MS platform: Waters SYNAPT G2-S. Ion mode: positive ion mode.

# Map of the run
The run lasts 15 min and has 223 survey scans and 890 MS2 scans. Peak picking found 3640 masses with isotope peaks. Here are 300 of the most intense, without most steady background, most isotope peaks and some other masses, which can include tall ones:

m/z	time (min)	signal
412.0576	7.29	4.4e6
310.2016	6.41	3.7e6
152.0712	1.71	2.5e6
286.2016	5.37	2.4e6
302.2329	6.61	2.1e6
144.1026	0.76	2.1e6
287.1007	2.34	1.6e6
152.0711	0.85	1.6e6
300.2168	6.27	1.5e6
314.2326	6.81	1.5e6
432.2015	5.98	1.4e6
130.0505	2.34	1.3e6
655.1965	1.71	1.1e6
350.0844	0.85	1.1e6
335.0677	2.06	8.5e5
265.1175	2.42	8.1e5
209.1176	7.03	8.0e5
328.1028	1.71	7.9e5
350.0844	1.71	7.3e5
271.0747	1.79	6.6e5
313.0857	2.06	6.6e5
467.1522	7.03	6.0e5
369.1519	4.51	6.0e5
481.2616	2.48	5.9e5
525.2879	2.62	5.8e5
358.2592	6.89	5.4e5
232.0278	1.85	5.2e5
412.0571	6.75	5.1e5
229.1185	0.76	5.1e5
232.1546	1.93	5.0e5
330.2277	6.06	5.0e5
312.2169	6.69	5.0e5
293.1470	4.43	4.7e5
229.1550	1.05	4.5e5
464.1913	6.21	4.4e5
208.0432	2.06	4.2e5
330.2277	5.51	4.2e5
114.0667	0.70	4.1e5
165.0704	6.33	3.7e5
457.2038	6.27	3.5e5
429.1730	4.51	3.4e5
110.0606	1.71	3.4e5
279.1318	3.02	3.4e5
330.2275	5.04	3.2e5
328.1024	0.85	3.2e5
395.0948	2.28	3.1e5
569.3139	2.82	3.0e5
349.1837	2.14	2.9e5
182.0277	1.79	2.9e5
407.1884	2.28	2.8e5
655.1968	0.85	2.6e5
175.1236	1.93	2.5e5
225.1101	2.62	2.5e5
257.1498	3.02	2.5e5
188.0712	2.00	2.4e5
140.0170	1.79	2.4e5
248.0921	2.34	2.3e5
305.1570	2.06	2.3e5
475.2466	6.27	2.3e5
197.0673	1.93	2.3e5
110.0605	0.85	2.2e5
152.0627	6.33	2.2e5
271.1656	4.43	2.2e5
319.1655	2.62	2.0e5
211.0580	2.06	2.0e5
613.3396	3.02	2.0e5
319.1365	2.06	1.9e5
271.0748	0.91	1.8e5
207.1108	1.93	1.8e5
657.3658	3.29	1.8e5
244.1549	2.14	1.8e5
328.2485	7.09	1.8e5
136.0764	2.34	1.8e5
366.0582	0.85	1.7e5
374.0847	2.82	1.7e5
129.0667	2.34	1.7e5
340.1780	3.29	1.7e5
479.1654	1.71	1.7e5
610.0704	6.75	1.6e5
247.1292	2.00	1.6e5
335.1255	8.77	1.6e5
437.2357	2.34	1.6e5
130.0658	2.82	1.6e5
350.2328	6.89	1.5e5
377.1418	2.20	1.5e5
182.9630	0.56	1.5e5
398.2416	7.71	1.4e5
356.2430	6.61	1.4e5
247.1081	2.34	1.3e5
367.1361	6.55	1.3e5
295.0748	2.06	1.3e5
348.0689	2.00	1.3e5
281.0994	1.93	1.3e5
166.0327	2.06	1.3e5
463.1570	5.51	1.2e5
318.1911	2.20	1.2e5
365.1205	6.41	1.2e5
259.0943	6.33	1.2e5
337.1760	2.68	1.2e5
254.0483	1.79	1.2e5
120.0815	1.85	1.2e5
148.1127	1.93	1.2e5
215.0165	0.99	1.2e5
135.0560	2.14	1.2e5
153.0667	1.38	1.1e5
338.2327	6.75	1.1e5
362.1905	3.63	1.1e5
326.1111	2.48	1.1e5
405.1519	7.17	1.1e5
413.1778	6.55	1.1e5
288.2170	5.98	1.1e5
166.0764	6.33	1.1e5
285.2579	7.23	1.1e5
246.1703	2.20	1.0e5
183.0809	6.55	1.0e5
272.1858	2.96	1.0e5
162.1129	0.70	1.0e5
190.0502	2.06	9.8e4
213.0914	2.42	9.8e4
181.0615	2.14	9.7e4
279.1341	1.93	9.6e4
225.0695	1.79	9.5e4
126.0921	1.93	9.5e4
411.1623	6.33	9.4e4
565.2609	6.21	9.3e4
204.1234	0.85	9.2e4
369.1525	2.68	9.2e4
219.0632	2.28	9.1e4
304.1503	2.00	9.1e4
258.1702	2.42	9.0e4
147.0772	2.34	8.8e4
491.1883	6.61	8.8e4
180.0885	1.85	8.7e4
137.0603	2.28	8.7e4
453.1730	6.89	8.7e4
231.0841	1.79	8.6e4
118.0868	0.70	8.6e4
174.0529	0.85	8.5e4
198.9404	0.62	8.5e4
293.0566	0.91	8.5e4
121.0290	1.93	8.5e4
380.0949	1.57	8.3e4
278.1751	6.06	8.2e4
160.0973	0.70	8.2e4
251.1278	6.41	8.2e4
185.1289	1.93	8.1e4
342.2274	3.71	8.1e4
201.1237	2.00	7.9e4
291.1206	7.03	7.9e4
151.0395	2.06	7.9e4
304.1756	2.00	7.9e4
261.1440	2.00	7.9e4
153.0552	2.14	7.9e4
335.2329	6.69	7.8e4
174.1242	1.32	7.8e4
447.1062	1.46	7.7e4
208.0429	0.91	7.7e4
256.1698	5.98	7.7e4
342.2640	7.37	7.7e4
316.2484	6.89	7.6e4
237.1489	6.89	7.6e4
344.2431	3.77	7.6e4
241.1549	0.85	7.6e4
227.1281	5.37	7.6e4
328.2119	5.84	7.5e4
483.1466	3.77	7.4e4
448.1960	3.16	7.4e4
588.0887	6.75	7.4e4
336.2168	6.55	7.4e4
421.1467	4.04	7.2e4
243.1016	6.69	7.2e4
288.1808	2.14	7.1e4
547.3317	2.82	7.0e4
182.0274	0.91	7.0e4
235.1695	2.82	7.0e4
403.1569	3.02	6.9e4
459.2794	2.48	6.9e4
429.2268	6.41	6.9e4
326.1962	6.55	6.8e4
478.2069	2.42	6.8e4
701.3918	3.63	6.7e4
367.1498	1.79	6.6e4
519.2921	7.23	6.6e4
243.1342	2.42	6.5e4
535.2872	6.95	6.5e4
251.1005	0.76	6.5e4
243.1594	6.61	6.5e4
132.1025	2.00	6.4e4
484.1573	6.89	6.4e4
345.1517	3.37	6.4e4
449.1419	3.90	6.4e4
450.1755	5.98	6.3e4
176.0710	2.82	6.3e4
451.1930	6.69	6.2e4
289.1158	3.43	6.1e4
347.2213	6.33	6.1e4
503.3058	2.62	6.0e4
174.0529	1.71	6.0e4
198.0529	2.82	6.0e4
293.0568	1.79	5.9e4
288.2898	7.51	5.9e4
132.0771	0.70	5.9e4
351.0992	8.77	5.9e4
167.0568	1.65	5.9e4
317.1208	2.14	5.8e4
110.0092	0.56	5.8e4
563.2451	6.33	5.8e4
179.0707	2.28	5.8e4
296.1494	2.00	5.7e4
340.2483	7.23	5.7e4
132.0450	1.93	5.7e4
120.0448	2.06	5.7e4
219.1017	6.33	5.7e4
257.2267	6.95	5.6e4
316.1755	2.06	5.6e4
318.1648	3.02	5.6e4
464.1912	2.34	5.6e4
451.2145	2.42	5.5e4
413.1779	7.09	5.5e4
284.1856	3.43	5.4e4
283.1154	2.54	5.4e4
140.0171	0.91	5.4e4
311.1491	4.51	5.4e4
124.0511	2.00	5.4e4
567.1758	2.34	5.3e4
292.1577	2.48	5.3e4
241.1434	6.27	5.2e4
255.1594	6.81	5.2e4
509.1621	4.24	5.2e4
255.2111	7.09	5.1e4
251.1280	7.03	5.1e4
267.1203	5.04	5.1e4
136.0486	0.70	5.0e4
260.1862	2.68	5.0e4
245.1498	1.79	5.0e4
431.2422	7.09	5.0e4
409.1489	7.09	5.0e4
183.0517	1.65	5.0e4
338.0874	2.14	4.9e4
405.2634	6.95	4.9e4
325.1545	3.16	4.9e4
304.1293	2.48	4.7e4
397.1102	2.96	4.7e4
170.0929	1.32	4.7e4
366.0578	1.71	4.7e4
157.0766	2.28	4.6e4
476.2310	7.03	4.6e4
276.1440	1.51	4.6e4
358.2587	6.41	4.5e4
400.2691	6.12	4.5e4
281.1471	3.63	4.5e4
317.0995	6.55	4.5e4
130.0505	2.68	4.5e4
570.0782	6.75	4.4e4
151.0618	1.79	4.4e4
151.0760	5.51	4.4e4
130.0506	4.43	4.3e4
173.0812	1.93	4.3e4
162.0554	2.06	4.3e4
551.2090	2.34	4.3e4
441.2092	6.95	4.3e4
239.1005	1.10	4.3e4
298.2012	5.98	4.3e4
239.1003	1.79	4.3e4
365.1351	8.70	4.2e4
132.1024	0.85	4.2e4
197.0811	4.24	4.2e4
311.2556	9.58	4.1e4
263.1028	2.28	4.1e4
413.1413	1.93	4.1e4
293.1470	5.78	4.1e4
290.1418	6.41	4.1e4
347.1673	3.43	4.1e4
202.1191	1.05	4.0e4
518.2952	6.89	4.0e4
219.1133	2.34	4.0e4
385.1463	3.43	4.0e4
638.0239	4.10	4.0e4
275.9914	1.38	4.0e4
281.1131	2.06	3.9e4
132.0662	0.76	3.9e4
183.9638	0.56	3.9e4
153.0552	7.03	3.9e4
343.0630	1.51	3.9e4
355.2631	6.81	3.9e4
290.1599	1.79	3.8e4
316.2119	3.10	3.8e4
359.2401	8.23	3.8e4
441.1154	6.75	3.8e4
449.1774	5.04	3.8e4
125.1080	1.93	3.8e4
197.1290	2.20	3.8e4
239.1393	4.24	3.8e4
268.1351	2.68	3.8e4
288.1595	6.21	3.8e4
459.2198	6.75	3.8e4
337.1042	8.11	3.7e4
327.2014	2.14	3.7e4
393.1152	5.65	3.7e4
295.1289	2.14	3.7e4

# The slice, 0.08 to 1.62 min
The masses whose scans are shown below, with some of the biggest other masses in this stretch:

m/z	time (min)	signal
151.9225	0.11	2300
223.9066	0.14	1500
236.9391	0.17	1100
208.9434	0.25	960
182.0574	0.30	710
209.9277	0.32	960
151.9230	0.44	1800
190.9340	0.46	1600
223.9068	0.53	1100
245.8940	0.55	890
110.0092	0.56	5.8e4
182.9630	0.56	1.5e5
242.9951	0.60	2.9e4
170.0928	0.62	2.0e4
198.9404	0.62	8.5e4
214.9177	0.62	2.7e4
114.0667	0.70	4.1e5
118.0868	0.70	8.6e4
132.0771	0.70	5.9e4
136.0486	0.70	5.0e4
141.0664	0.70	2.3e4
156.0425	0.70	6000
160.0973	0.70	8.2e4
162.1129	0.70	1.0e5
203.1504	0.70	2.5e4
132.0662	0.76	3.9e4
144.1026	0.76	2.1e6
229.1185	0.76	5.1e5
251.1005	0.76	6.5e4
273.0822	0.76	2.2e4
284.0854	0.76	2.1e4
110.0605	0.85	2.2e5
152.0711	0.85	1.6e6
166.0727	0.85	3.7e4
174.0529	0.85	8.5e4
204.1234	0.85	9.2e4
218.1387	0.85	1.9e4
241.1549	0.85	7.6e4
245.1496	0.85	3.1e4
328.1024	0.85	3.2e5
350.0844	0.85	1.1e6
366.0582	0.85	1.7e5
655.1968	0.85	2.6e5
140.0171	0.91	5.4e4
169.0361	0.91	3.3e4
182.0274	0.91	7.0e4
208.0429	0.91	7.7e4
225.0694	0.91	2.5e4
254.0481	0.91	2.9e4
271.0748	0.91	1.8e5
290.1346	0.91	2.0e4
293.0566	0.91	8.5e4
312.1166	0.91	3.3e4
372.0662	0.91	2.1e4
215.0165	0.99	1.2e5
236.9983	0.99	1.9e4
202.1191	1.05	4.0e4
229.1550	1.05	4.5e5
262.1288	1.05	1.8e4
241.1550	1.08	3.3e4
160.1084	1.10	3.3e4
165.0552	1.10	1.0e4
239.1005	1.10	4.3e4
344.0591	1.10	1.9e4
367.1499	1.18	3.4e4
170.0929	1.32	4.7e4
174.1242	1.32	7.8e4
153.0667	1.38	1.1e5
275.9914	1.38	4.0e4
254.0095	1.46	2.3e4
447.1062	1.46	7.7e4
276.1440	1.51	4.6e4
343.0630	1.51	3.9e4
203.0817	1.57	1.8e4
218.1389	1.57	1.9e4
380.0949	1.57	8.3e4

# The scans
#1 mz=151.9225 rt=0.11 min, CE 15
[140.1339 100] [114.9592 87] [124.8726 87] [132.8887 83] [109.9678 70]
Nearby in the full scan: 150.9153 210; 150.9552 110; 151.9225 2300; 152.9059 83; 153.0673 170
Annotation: Likely inorganic or metal-containing ion. This scan alone may not settle the call. Estimated probability 0.78.

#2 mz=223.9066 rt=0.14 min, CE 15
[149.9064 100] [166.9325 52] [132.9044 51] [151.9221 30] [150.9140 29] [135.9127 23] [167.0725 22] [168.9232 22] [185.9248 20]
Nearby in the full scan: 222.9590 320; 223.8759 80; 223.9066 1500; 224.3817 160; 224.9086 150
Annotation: Likely inorganic or metal-containing ion. Estimated probability 0.80.

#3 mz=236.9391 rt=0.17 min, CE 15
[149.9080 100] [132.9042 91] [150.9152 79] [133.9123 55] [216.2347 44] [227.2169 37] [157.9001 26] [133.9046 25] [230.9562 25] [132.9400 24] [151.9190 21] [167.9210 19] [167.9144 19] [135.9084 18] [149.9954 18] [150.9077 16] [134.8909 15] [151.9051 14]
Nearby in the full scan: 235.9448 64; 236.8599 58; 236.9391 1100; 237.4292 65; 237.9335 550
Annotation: Likely inorganic or metal-containing ion. This scan alone may not settle the call. Estimated probability 0.78.

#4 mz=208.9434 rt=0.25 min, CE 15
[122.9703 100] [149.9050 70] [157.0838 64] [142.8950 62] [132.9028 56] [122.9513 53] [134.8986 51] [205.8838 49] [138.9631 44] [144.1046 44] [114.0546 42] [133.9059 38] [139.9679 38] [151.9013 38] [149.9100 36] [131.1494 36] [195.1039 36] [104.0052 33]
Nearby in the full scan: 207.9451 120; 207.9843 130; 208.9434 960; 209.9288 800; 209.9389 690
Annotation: Likely inorganic or metal-containing ion. This scan alone may not settle the call. Estimated probability 0.78.

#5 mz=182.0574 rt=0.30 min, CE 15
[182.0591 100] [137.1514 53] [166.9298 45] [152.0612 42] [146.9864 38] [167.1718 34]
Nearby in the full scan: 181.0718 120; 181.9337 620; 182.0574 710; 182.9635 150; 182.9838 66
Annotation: Ion formula probably C7H13KNO2+. This ion alone may not settle the call. Much of the strong signal is not assigned to this ion. The spectrum may be mixed.

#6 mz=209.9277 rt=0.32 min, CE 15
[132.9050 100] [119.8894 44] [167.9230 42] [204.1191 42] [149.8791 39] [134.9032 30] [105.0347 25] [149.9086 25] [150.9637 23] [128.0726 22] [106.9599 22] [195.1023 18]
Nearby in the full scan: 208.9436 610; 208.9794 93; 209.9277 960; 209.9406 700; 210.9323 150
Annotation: Likely inorganic or metal-containing ion. This scan alone may not settle the call. Estimated probability 0.78. The spectrum may be mixed.

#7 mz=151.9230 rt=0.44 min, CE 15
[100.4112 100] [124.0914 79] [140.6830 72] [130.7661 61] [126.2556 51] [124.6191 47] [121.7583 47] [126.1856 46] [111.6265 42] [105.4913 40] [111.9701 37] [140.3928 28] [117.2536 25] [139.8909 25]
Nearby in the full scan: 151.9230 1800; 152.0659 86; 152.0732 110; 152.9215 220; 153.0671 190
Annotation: Likely inorganic or metal-containing ion. This scan alone may not settle the call. Estimated probability 0.77.

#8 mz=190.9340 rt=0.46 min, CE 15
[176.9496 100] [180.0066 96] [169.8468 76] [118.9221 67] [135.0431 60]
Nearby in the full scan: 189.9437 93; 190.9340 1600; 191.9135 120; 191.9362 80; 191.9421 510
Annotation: Likely inorganic or metal-containing ion. This scan alone may not settle the call. Estimated probability 0.78.

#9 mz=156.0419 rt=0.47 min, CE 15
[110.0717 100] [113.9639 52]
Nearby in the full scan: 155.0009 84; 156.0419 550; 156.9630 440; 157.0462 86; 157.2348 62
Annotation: The ion is C5H11KNO2+. This ion alone may not settle the call. Much of the strong signal is not assigned to this ion.

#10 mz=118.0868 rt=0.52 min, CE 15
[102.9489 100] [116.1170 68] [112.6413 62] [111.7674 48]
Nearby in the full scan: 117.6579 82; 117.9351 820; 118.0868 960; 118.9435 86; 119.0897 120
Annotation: The ion is C5H12NO2+. This scan alone may not settle the call. Much of the strong signal is not assigned to this ion. The spectrum may be mixed.

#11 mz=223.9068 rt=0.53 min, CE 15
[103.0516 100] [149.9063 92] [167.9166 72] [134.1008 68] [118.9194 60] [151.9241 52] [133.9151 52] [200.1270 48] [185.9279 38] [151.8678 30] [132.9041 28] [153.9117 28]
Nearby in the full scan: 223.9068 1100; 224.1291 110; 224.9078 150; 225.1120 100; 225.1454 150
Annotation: Likely inorganic or metal-containing ion. This scan alone may not settle the call. Estimated probability 0.78.

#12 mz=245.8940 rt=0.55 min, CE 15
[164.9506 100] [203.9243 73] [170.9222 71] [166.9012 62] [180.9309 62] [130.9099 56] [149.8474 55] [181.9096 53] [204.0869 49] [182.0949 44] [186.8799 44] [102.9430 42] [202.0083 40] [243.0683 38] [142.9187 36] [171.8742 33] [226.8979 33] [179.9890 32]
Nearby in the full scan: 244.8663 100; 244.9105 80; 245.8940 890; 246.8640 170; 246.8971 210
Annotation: Likely inorganic or metal-containing ion. This scan alone may not settle the call. Estimated probability 0.78.

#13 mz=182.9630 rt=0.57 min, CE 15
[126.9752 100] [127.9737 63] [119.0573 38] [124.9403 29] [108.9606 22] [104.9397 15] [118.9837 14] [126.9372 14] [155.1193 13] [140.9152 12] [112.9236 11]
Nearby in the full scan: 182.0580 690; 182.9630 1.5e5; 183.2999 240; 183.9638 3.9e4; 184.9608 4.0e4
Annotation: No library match. No formula scored well. Losses from the precursor: C3H6 to 140.9152.

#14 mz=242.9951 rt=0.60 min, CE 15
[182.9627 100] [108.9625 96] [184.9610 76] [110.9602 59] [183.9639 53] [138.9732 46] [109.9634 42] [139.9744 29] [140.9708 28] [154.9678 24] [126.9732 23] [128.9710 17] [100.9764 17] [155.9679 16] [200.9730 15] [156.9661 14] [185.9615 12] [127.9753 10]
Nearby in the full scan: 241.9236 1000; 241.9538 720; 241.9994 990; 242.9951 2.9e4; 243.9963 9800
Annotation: Likely inorganic or metal-containing ion. Estimated probability 0.80.

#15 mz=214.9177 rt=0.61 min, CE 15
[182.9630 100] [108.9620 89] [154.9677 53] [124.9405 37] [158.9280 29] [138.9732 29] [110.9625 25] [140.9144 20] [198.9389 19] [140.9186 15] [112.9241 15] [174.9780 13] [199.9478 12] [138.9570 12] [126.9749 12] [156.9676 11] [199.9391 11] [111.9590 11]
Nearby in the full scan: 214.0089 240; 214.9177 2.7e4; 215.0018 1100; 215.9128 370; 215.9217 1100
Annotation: Likely inorganic or metal-containing ion. This scan alone may not settle the call. Estimated probability 0.78.

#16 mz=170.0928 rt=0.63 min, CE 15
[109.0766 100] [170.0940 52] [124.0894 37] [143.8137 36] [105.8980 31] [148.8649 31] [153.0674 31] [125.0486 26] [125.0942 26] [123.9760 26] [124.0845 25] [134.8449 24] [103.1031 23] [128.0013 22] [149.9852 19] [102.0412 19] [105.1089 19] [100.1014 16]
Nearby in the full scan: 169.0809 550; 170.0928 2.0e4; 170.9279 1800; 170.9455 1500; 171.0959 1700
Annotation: Ion formula probably C7H12N3O2+. Much of the strong signal is not assigned to this ion.

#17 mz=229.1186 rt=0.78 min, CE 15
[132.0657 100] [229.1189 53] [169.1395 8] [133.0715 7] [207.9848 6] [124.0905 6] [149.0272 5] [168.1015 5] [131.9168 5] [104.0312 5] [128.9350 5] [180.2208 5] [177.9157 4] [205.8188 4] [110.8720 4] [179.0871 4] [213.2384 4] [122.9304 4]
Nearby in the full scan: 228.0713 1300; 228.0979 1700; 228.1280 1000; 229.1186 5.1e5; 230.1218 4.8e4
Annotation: Likely formula C10H16N2O4 ([M+H]+, ion C10H17N2O4+). This scan alone may not settle the call. Estimated probability 0.79.

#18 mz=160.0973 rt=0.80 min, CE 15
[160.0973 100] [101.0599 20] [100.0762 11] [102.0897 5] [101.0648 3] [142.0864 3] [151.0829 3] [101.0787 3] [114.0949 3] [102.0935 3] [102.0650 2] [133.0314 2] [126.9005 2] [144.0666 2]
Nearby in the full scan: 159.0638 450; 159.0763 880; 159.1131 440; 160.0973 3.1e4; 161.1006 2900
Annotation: The ion is C7H14NO3+. Estimated probability 0.95.

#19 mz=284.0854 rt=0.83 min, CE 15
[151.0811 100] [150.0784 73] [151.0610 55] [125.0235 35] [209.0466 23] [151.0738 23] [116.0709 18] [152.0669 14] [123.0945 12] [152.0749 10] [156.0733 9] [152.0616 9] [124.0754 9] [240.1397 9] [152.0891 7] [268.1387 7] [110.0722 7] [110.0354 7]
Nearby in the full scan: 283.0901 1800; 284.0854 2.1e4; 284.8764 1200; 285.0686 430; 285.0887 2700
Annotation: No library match. No formula scored well. Small ions: 116.0709 C5H10NO2+.

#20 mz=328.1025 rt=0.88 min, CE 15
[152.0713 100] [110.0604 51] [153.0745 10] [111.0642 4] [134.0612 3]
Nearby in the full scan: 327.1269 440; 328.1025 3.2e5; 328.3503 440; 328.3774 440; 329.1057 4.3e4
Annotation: Tentatively CC(=O)Nc1ccccc1OC1OC(C(=O)O)C(O)C(O)C1O or a related isomer (C14H17NO8, [M+H]+). Estimated probability 0.52. Likely class: Organooxygen compounds.
Candidates for C14H17NO8 [M+H]+, with the chance of each:
  CC(=O)Nc1ccccc1OC1OC(C(=O)O)C(O)C(O)C1O: 0.34
  Acetaminophen glucuronide, CC(=O)Nc1ccc(OC2OC(C(=O)O)C(O)C(O)C2O)cc1: 0.11
  CC(=O)Nc1ccc(OC(=O)C2OC(O)C(O)C(O)C2O)cc1: 0.04
  none of these: 0.51

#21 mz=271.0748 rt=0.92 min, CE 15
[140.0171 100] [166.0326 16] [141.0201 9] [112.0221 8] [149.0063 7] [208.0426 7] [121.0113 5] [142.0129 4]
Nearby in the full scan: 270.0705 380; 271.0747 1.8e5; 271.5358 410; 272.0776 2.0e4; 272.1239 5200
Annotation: Tentatively 3-(Cystein-S-yl)paracetamol, CC(=O)Nc1ccc(O)c(SCC(N)C(=O)O)c1 (C11H14N2O4S, [M+H]+). Estimated probability 0.51.
Candidates for C11H14N2O4S [M+H]+, with the chance of each:
  3-(Cystein-S-yl)paracetamol, CC(=O)Nc1ccc(O)c(SCC(N)C(=O)O)c1: 0.51
  none of these: 0.49

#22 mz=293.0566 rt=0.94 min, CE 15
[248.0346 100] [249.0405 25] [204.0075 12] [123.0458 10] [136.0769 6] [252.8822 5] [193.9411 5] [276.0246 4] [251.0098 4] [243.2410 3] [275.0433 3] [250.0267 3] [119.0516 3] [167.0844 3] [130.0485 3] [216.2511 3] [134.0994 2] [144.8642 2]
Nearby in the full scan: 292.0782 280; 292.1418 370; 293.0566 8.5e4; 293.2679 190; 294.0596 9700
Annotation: Comes out with scan 21, and the two masses fit one molecule, C11H14N2O4S, as [M+H]+ there and [M+Na]+ here. Likely 3-(Cystein-S-yl)paracetamol, CC(=O)Nc1ccc(O)c(SCC(N)C(=O)O)c1 (C11H14N2O4S, [M+Na]+). This ion alone may not settle the call. Estimated probability 0.70.

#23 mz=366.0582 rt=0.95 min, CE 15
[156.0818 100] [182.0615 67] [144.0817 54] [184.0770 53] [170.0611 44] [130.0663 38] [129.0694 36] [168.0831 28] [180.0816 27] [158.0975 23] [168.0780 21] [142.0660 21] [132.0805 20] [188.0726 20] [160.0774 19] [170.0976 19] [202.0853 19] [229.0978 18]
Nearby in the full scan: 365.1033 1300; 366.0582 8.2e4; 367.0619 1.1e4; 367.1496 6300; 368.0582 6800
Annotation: Appears at about the same time as scan 20, and the two masses fit one molecule, C14H17NO8, as [M+H]+ there and [M+K]+ here. From this scan alone: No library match. Candidate ion formulas, none certain: C15H16N3O4S2+, score 0.24. Small ions: 158.0975 C11H12N+, 156.0818 C11H10N+, 144.0817 C10H10N+, 142.0660 C10H8N+, 130.0663 C9H8N+. Often a marker: 130.0663 (indole methylene); isomers are possible.

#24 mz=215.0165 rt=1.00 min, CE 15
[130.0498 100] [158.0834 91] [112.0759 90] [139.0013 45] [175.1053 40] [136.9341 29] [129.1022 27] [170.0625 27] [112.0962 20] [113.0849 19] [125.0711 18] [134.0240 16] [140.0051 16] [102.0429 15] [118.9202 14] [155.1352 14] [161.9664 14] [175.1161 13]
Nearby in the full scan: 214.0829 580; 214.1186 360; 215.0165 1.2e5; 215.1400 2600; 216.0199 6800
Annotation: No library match. No formula scored well.

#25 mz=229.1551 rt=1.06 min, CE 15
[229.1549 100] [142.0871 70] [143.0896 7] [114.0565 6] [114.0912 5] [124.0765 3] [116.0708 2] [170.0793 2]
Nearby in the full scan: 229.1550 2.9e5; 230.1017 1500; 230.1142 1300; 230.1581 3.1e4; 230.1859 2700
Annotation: Tentatively Tmap, CC(C(=O)N1CCCC1C(=O)[O-])[N+](C)(C)C (C11H21N2O3, [M]+). Estimated probability 0.69.
Candidates, with the chance of each:
  Tmap, CC(C(=O)N1CCCC1C(=O)[O-])[N+](C)(C)C as [M]+: 0.69
  C[N+](C)(C)CCC(=O)N1CCCC1C(=O)O as [M]+ (in silico): 0.03
  none of these: 0.28

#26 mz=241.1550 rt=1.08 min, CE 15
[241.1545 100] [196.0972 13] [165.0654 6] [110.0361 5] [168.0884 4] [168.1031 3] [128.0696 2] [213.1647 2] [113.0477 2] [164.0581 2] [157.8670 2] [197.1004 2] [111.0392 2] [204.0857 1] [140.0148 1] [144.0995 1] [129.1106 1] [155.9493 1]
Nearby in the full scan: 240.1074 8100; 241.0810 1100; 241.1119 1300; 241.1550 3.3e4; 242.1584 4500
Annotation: Ion formula probably C12H21N2O3+. This scan alone may not settle the call. Estimated probability 0.79.

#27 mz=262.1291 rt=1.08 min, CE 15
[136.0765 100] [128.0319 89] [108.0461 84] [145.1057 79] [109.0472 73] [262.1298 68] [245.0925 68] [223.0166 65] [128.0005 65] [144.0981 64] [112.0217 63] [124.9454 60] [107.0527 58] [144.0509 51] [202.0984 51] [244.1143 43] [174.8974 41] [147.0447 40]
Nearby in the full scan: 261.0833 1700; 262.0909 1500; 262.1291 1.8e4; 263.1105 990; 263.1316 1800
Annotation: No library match. No formula scored well.

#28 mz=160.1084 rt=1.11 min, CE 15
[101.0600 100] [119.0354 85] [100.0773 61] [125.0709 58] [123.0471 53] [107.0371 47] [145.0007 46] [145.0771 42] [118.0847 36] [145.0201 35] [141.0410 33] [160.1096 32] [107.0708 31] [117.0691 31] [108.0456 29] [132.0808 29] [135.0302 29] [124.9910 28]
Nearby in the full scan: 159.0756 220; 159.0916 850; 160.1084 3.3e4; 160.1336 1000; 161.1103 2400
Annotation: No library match. No formula scored well. Losses from the precursor: H2O + NH3 to 125.0709. Small ions: 107.0708 C4H11O3+.

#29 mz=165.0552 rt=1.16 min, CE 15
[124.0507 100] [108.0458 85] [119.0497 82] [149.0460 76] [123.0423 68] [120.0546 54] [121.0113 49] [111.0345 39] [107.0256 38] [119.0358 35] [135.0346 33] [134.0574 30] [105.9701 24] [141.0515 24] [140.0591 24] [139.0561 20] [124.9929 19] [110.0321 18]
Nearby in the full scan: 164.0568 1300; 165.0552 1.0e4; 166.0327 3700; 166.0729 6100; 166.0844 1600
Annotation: Ion formula probably C9H9O3+. This scan alone may not settle the call. Much of the strong signal is not assigned to this ion.

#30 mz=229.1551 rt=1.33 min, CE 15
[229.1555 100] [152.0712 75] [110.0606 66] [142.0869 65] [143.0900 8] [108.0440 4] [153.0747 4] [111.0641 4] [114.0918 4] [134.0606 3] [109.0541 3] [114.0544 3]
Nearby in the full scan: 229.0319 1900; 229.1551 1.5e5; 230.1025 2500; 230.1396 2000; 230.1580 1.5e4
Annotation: Ion formula probably C11H21N2O3+. Estimated probability 0.85.

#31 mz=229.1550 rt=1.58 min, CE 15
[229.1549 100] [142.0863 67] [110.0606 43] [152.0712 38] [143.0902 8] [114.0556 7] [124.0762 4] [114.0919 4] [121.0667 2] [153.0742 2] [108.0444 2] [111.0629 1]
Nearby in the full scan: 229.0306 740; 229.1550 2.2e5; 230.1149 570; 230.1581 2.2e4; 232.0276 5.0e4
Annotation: Ion formula probably C11H21N2O3+. Estimated probability 0.73.

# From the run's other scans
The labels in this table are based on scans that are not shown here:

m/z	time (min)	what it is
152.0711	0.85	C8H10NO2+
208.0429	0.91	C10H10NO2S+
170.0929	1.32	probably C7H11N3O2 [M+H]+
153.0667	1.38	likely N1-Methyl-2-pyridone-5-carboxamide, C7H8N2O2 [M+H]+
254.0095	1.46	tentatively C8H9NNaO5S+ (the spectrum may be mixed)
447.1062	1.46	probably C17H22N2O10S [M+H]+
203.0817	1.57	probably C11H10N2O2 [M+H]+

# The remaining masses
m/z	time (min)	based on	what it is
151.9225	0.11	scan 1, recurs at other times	probably an inorganic or metal-containing ion (perhaps background, or a peak's tail)
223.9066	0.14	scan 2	probably an inorganic or metal-containing ion
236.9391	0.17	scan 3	probably an inorganic or metal-containing ion
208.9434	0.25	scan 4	probably an inorganic or metal-containing ion
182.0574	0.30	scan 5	tentatively C7H13KNO2+ (the spectrum may be mixed)
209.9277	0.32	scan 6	probably an inorganic or metal-containing ion
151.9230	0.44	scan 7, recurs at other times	probably an inorganic or metal-containing ion (perhaps background, or a peak's tail)
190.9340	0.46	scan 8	probably an inorganic or metal-containing ion
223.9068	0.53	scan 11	probably an inorganic or metal-containing ion
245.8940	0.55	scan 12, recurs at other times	probably an inorganic or metal-containing ion (perhaps background, or a peak's tail)
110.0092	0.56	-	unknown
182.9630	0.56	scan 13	unknown
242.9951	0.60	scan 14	probably an inorganic or metal-containing ion
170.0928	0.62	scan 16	tentatively C7H12N3O2+ (the spectrum may be mixed)
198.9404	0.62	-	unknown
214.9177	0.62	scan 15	probably an inorganic or metal-containing ion
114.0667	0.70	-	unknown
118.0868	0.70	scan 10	probably C5H12NO2+ (the spectrum may be mixed)
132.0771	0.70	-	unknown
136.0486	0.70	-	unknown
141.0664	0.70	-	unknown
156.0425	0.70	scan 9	probably C5H11KNO2+ (the spectrum may be mixed)
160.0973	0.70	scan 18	C7H14NO3+
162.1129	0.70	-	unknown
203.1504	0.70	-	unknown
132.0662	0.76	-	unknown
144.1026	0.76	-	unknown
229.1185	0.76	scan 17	probably C10H16N2O4 [M+H]+
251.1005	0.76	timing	probably [M+Na]+ of the molecule that gives 229.1185 (C10H16N2O4)
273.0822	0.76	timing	probably [M+2Na-H]+ of the molecule that gives 229.1185 (C10H16N2O4)
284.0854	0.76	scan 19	unknown
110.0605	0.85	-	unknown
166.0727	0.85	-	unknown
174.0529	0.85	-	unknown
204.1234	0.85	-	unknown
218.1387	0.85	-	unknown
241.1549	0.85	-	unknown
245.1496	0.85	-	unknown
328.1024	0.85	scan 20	tentatively CC(=O)Nc1ccccc1OC1OC(C(=O)O)C(O)C(O)C1O or an isomer, C14H17NO8 [M+H]+
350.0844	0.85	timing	probably [M+Na]+ of the molecule that gives 328.1024 (tentatively CC(=O)Nc1ccccc1OC1OC(C(=O)O)C(O)C(O)C1O or an isomer)
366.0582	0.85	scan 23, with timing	probably [M+K]+ of the molecule that gives 328.1024 (tentatively CC(=O)Nc1ccccc1OC1OC(C(=O)O)C(O)C(O)C1O or an isomer)
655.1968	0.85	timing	probably [2M+H]+ of the molecule that gives 328.1024 (tentatively CC(=O)Nc1ccccc1OC1OC(C(=O)O)C(O)C(O)C1O or an isomer)
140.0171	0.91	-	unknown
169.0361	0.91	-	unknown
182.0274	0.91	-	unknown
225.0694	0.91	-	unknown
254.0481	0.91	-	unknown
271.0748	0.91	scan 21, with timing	probably [M+H]+ of the molecule that gives 293.0566 (likely 3-(Cystein-S-yl)paracetamol)
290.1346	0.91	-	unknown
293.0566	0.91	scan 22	likely 3-(Cystein-S-yl)paracetamol, C11H14N2O4S [M+Na]+
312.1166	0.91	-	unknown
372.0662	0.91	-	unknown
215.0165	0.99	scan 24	unknown
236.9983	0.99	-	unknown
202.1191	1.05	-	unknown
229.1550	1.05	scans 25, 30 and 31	tentatively Tmap, C11H21N2O3 [M]+
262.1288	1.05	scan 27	unknown
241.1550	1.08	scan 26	tentatively C12H21N2O3+
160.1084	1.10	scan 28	unknown
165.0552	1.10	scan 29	tentatively C9H9O3+ (the spectrum may be mixed)
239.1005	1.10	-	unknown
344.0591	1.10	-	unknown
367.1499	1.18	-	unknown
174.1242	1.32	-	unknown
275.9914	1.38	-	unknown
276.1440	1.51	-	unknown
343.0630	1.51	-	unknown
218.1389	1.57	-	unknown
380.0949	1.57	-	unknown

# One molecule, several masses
- At 0.76 min, 3 masses probably come from one molecule, C10H16N2O4: 229.1185 [M+H]+, 251.1005 [M+Na]+ and 273.0822 [M+2Na-H]+.
- At 0.85 min, 4 masses probably come from one molecule, tentatively CC(=O)Nc1ccccc1OC1OC(C(=O)O)C(O)C(O)C1O or an isomer (C14H17NO8): 328.1024 [M+H]+, 350.0844 [M+Na]+, 366.0582 [M+K]+ and 655.1968 [2M+H]+.
- At 0.91 min, 2 masses probably come from one molecule, likely 3-(Cystein-S-yl)paracetamol (C11H14N2O4S): 293.0566 [M+Na]+ and 271.0748 [M+H]+.